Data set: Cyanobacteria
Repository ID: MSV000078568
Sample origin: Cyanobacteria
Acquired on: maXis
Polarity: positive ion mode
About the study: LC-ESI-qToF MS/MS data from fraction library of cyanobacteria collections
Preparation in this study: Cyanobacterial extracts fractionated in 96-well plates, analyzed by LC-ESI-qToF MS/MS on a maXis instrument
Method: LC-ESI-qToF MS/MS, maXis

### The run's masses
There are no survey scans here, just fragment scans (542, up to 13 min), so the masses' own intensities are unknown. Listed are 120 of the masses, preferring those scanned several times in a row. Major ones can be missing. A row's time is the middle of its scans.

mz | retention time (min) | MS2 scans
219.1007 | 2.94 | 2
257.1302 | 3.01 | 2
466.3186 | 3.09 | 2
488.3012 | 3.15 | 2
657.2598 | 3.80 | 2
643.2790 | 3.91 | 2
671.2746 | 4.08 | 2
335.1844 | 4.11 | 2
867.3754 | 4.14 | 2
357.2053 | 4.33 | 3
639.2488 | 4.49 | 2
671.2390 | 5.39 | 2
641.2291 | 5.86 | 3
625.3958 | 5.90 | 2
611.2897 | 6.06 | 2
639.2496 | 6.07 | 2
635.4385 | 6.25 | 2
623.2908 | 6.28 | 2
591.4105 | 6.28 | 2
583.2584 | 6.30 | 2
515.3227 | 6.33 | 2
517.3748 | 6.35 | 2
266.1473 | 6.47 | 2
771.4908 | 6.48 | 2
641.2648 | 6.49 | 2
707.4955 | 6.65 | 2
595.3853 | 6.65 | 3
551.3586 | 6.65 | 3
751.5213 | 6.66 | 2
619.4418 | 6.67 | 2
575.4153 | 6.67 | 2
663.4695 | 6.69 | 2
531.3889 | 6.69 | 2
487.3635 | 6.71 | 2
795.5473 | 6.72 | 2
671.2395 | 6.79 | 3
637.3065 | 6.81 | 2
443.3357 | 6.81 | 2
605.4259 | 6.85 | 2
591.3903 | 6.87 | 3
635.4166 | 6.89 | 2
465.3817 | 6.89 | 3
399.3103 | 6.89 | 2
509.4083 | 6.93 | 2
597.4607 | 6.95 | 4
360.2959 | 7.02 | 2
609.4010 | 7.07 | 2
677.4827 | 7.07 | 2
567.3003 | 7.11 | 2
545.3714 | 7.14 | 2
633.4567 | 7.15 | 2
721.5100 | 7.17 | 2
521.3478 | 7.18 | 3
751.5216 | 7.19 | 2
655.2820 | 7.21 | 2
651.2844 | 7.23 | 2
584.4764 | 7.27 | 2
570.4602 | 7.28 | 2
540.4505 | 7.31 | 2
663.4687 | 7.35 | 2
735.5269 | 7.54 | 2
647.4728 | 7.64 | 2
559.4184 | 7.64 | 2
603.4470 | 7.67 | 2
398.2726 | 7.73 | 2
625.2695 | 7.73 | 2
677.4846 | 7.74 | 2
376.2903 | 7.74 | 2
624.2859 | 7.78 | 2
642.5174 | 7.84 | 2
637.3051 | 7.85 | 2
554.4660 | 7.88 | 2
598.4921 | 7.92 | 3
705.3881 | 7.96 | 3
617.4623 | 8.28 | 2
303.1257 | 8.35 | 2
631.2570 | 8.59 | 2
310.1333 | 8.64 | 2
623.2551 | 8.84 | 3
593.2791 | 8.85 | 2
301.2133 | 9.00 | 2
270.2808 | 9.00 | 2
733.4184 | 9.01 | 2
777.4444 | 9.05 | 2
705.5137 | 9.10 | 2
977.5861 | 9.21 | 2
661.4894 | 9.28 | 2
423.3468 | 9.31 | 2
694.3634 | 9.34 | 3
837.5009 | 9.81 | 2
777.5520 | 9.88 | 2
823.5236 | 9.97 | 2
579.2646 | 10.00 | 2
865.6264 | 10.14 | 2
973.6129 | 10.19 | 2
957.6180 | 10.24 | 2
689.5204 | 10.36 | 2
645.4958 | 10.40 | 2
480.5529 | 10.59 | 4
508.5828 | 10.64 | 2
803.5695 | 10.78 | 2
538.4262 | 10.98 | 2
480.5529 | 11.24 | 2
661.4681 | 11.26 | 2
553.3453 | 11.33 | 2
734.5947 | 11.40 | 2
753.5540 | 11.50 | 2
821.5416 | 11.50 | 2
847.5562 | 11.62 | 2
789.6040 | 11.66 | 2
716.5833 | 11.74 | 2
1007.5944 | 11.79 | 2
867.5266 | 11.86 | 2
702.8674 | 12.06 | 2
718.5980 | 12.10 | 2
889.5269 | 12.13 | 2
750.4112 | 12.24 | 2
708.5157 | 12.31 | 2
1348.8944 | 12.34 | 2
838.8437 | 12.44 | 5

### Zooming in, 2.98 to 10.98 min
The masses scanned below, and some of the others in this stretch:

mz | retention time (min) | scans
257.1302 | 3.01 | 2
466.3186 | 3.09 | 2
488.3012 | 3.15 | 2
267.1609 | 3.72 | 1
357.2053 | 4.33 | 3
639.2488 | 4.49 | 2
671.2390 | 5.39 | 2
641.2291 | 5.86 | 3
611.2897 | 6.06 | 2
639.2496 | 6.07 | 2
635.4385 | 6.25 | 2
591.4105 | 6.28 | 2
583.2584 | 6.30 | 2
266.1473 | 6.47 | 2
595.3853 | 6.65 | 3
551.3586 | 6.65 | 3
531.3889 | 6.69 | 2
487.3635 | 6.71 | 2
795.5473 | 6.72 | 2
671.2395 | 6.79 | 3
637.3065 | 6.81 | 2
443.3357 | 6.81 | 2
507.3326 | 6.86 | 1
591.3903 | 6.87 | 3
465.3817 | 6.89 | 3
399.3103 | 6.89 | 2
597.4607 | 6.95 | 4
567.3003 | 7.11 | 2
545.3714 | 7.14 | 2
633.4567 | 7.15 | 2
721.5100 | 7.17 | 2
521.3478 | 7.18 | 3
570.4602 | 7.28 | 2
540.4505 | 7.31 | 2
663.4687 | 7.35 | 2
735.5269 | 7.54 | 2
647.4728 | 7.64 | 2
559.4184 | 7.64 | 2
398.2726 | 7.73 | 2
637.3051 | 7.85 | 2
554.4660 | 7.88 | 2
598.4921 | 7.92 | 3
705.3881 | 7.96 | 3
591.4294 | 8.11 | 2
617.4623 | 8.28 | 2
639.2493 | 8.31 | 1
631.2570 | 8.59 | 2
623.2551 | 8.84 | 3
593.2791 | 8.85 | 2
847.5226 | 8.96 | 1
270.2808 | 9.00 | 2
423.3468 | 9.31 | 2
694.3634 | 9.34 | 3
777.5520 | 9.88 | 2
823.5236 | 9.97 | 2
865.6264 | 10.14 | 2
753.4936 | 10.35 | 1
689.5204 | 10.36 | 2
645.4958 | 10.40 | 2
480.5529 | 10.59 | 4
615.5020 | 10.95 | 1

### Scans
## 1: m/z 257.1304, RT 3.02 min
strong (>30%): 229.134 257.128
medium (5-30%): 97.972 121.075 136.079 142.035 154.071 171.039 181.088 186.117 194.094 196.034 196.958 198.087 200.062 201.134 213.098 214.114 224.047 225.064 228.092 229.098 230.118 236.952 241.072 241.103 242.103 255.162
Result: Tentative composition C15H17N2O2+. This scan alone may not settle the call.

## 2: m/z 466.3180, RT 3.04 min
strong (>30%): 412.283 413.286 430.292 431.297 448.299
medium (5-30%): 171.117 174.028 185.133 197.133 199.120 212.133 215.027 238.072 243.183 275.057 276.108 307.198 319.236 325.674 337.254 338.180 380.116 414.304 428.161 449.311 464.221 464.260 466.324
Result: The ion is C26H44NO6+. Estimated probability 0.95. Class: Steroids and steroid derivatives.
Annotated peaks:
171.117: C13H15+
185.133: C14H17+
197.133: C15H17+
238.072: C11H12NO5+
412.283: C26H38NO3+ (3 H2O lost)
413.286: C23H41O6+ (C3H3N lost)
430.292: C26H40NO4+ (2 H2O lost)

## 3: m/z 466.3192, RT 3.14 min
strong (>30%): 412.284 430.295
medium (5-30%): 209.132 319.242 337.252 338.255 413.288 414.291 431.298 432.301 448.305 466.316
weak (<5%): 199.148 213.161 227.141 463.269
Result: Likely glycocholic acid, CC(CCC(=O)NCC(=O)O)C1CCC2C3C(O)CC4CC(O)CCC4(C)C3CC(O)C12C (C26H43NO6, [M+H]+). Estimated probability 0.79. Class: Steroids and steroid derivatives.
Annotated peaks:
199.148: C15H19+
209.132: C16H17+
213.161: C16H21+
227.141: C16H19O+
319.242: C24H31+
337.252: C24H33O+
412.284: C26H38NO3+ (3 H2O lost)
430.295: C26H40NO4+ (2 H2O lost)
448.305: C26H42NO5+ (H2O lost)
466.316: C26H44NO6+ (precursor)
Possible structures for C26H43NO6 [M+H]+ (probability):
glycocholic acid, CC(CCC(=O)NCC(=O)O)C1CCC2C3C(O)CC4CC(O)CCC4(C)C3CC(O)C12C (0.79)
CC(CCC(=O)NCC(=O)O)C1CCC2C3(O)CCC4CC(O)CCC4(C)C3CC(O)C12C (0.09)
something else (0.12)

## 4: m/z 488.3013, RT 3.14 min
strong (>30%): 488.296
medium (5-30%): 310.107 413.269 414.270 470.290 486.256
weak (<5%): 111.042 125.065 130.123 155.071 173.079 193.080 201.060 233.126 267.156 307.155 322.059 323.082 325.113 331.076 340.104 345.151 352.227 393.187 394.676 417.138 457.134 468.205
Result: Appears at about the same time as scan 3, and together they fit one molecule, C26H43NO6, as [M+H]+ there and [M+Na]+ here. That would make the ion C26H43NNaO6+.
Annotated peaks:
130.123: C7H16NO+
155.071: C8H11O3+
173.079: C6H14NaO4+
470.290: C26H41NNaO5+ (H2O lost)
488.296: C26H43NNaO6+ (precursor)

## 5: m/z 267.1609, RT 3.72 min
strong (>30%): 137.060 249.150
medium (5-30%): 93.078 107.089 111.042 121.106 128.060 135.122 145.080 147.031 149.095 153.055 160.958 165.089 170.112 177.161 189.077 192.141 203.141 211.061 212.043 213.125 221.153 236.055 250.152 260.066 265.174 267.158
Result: The ion is C15H23O4+. Estimated probability 0.97.
Annotated peaks:
137.060: C8H9O2+ (C7H14O2 lost)
149.095: C10H13O+ (C5H10O3 lost)
153.055: C8H9O3+ (C7H14O lost)
165.089: C10H13O2+ (C5H10O2 lost)
203.141: C14H19O+ (CH2O2 + H2O lost)
213.125: C15H17O+ (3 H2O lost)
221.153: C14H21O2+ (CH2O2 lost)
249.150: C15H21O3+ (H2O lost)
267.158: C15H23O4+ (precursor)

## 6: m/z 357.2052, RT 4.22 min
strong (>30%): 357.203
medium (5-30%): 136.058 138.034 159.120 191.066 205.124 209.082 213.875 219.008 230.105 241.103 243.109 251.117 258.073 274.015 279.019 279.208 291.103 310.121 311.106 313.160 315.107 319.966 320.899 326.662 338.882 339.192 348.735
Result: Tentative composition C20H30NaO4+. This ion alone may not settle the call. Much of the strong signal is not assigned to this ion.

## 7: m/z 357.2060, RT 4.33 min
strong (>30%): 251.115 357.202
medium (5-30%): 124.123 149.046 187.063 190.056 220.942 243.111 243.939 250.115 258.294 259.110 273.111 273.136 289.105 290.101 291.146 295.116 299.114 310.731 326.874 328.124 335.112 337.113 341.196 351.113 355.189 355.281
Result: Tentative composition C20H30NaO4+. This ion alone may not settle the call.

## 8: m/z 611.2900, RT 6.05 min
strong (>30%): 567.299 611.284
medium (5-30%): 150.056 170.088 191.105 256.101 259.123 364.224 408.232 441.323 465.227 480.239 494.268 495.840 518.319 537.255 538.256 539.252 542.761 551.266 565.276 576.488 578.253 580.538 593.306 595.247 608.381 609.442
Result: Likely formula C35H38N4O6 ([M+H]+, ion C35H39N4O6+). Estimated probability 0.82. Class: Tetrapyrroles and derivatives. This scan alone may not settle the call.
Annotated peaks:
150.056: C8H8NO2+
259.123: C18H15N2+
537.255: C32H33N4O4+ (C3H6O2 lost)
538.256: C34H36NO5+ (CH3N3O lost)
539.252: C33H35N2O5+ (C2H4N2O lost)
551.266: C33H35N4O4+ (C2H4O2 lost)
565.276: C34H37N4O4+ (CH2O2 lost)
567.299: C34H39N4O4+ (CO2 lost)
611.284: C35H39N4O6+ (precursor)

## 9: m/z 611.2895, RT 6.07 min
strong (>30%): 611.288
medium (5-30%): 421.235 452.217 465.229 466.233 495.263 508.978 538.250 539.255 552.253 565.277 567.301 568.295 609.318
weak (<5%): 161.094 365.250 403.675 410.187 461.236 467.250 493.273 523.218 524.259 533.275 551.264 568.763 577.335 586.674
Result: Likely formula C35H38N4O6 ([M+H]+, ion C35H39N4O6+). Estimated probability 0.80. Class: Tetrapyrroles and derivatives. This scan alone may not settle the call.
Annotated peaks:
410.187: C26H24N3O2+
465.229: C29H29N4O2+ (C6H10O4 lost)
524.259: C32H34N3O4+ (C3H5NO2 lost)
551.264: C33H35N4O4+ (C2H4O2 lost)
552.253: C33H34N3O5+ (C2H5NO lost)
565.277: C34H37N4O4+ (CH2O2 lost)
567.301: C34H39N4O4+ (CO2 lost)
611.288: C35H39N4O6+ (precursor)

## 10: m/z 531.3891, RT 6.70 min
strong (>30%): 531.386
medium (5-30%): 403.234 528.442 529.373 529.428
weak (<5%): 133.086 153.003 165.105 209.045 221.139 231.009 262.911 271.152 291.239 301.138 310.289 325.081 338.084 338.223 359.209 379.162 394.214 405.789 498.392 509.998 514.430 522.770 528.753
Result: Tentative composition C27H56NaO8+. This ion alone may not settle the call.

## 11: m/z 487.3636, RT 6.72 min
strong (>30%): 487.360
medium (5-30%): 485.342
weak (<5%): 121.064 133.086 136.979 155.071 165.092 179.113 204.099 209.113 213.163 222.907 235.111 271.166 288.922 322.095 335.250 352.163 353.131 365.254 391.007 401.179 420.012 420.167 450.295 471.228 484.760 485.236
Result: Tentative composition C25H52NaO7+. This ion alone may not settle the call.

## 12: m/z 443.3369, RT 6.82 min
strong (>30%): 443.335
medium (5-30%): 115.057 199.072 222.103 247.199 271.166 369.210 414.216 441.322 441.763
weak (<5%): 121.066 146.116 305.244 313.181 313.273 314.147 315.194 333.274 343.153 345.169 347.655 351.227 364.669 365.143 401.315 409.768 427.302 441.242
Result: Tentative composition C23H48NaO6+. This ion alone may not settle the call.

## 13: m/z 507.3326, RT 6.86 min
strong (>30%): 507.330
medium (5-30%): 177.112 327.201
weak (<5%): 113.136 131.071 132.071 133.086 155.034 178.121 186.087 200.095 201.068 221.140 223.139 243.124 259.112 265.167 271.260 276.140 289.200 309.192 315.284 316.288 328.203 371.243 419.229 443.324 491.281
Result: Tentative composition C27H48NaO7+. This ion alone may not settle the call.

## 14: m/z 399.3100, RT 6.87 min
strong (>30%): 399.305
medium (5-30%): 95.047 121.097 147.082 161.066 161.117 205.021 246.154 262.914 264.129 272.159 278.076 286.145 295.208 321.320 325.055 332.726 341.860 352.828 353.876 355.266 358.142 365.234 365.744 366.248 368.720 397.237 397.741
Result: The ion is C21H44NaO5+. This ion alone may not settle the call.

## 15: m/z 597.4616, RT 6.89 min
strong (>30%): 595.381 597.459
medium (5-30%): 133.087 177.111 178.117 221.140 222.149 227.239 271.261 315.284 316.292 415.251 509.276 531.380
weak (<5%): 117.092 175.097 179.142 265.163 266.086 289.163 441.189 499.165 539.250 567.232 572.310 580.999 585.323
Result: Tentative composition C31H65O10+. The call may need more than this one scan.

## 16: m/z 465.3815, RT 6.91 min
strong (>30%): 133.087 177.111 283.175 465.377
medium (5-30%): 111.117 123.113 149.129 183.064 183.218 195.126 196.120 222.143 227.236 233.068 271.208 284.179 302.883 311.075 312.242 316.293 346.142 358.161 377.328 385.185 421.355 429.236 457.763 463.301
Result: Tentative composition C25H53O7+. Estimated probability 0.58.
Annotated peaks:
111.117: C8H15+
227.236: C15H31O+
283.175: C12H27O7+ (C13H26 lost)
377.328: C21H45O5+ (C4H8O2 lost)
421.355: C23H49O6+ (C2H4O lost)
465.377: C25H53O7+ (precursor)
Possible structures for C25H52O7 [M+H]+ (probability):
CCCCCCCCCCCCCOCCOCCOCCOCCOCCOCCO (0.21)
CCCCCCCCC(CCCC)OCCOCCOCCOCCOCCOCCO (0.09)
CCCCCCCC(CCCCC)OCCOCCOCCOCCOCCOCCO (0.07)
CCCCCCC(CCCCC)COCCOCCOCCOCCOCCOCCO (0.05)
something else (0.58)

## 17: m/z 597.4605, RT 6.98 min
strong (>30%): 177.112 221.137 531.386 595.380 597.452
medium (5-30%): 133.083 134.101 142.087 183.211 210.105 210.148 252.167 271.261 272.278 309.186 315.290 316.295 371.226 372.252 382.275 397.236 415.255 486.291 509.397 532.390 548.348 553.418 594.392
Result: Tentative composition C31H65O10+.

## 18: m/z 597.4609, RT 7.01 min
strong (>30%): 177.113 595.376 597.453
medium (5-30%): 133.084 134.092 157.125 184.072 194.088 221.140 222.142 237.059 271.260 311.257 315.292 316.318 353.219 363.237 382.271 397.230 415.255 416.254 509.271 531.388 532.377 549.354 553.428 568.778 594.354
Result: Tentative composition C31H65O10+. This ion alone may not settle the call.

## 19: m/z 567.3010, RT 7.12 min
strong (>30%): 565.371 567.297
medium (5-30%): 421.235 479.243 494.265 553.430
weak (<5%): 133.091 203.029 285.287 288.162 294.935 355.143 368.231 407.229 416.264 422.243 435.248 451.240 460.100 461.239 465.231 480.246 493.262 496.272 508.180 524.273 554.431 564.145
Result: Tentative composition C34H39N4O4+. This scan alone may not settle the call.

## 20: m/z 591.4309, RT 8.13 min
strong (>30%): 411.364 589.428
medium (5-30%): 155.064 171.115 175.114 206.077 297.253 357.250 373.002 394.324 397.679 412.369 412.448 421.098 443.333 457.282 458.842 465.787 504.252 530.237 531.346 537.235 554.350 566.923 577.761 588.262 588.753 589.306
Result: Tentative composition C35H59O7+. This scan alone may not settle the call. Much of the strong signal is not assigned to this ion.

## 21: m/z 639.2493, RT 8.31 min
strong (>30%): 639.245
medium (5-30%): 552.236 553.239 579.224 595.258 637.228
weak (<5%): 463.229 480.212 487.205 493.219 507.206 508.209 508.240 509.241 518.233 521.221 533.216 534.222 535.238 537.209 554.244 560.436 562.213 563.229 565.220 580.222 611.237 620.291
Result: Tentative composition C35H35N4O8+. The call may need more than this one scan. Estimated probability 0.56.
Annotated peaks:
507.206: C30H27N4O4+ (C5H8O4 lost)
537.209: C31H29N4O5+ (C4H6O3 lost)
562.213: C30H32N3O8+ (C5H3N lost)
563.229: C33H31N4O5+ (C2H4O3 lost)
579.224: C33H31N4O6+ (C2H4O2 lost)
595.258: C34H35N4O6+ (CO2 lost)
639.245: C35H35N4O8+ (precursor)

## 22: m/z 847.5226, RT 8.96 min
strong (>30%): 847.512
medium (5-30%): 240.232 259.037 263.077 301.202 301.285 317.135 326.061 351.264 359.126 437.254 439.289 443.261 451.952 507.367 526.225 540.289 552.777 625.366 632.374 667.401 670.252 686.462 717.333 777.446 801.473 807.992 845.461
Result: Tentative composition C46H81KO9P+. This ion alone may not settle the call.

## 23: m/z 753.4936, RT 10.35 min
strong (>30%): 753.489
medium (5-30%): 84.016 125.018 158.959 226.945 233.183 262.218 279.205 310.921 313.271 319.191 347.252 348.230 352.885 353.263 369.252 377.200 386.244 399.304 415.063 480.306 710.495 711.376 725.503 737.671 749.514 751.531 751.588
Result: Tentative composition C40H74KO10+. This ion alone may not settle the call.

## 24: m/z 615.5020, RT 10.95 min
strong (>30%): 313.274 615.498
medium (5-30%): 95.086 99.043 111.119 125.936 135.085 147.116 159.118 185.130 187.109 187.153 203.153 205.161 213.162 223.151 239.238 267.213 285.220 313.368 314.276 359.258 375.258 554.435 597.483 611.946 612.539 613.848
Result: Tentative composition C39H67O5+.
Annotated peaks:
95.086: C7H11+
99.043: C5H7O2+
147.116: C11H15+
159.118: C12H15+
213.162: C16H21+
223.151: C10H23O5+
239.238: C16H31O+
267.213: C20H27+
285.220: C20H29O+
313.274: C19H37O3+
359.258: C23H35O3+
597.483: C39H65O4+ (H2O lost)
615.498: C39H67O5+ (precursor)

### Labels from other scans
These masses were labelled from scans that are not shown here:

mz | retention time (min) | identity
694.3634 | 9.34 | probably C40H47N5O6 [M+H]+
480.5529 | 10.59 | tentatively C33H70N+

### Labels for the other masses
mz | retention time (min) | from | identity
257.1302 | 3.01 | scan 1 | tentatively C15H17N2O2+
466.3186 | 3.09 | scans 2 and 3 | likely glycocholic acid, C26H43NO6 [M+H]+
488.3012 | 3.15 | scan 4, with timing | probably [M+Na]+ of the molecule that gives 466.3186 (likely glycocholic acid)
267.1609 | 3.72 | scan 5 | C15H23O4+
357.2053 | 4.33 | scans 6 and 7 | tentatively C20H30NaO4+ (the spectrum may be mixed)
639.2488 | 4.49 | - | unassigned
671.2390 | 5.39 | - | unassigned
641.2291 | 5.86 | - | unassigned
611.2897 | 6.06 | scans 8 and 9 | probably C35H38N4O6 [M+H]+
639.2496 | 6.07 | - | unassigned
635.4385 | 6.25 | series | probably a PEG-type polymer or detergent, in a series with steps of C2H4O
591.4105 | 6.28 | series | probably a PEG-type polymer or detergent, in a series with steps of C2H4O
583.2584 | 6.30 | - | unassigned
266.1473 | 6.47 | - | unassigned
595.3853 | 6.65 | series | probably a PEG-type polymer or detergent, in a series with steps of C2H4O
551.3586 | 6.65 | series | probably a PEG-type polymer or detergent, in a series with steps of C2H4O
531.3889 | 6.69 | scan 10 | tentatively C27H56NaO8+, in a PEG-type series, so probably a contaminant
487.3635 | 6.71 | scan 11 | tentatively C25H52NaO7+, in a PEG-type series, so probably a contaminant
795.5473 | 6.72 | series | probably a PEG-type polymer or detergent, in a series with steps of C2H4O
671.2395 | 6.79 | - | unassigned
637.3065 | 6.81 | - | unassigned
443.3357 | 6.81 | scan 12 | tentatively C23H48NaO6+, in a PEG-type series, so probably a contaminant
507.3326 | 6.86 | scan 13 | tentatively C27H48NaO7+, in a PEG-type series, so probably a contaminant
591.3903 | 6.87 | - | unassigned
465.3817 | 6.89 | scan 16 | tentatively C25H53O7+
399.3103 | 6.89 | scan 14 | probably C21H44NaO5+, in a PEG-type series, so probably a contaminant
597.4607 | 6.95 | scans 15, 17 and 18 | tentatively C31H65O10+
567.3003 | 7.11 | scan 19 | tentatively C34H39N4O4+
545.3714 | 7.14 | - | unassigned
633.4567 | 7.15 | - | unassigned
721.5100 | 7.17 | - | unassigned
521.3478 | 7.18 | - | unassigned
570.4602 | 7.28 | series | probably a PEG-type polymer or detergent, in a series with steps of C2H4O
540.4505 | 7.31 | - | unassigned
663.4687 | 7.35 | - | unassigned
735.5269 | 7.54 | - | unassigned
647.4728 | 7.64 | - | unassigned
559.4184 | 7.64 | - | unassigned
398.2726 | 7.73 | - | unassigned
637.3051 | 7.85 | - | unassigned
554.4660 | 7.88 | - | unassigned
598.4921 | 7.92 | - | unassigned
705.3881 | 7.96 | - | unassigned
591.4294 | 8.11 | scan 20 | tentatively C35H59O7+ (the spectrum may be mixed)
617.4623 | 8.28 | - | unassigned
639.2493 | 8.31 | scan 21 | tentatively C35H35N4O8+
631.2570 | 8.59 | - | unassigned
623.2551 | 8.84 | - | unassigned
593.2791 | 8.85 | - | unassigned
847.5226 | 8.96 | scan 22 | tentatively C46H81KO9P+
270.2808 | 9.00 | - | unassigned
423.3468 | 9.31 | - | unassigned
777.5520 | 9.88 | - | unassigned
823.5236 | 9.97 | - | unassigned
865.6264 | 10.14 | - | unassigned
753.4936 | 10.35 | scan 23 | tentatively C40H74KO10+
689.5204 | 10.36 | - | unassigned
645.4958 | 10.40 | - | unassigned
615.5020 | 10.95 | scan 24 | tentatively C39H67O5+

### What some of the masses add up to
- At 3.09 min, 2 masses probably come from one molecule, likely glycocholic acid (C26H43NO6): 466.3186 [M+H]+ and 488.3012 [M+Na]+.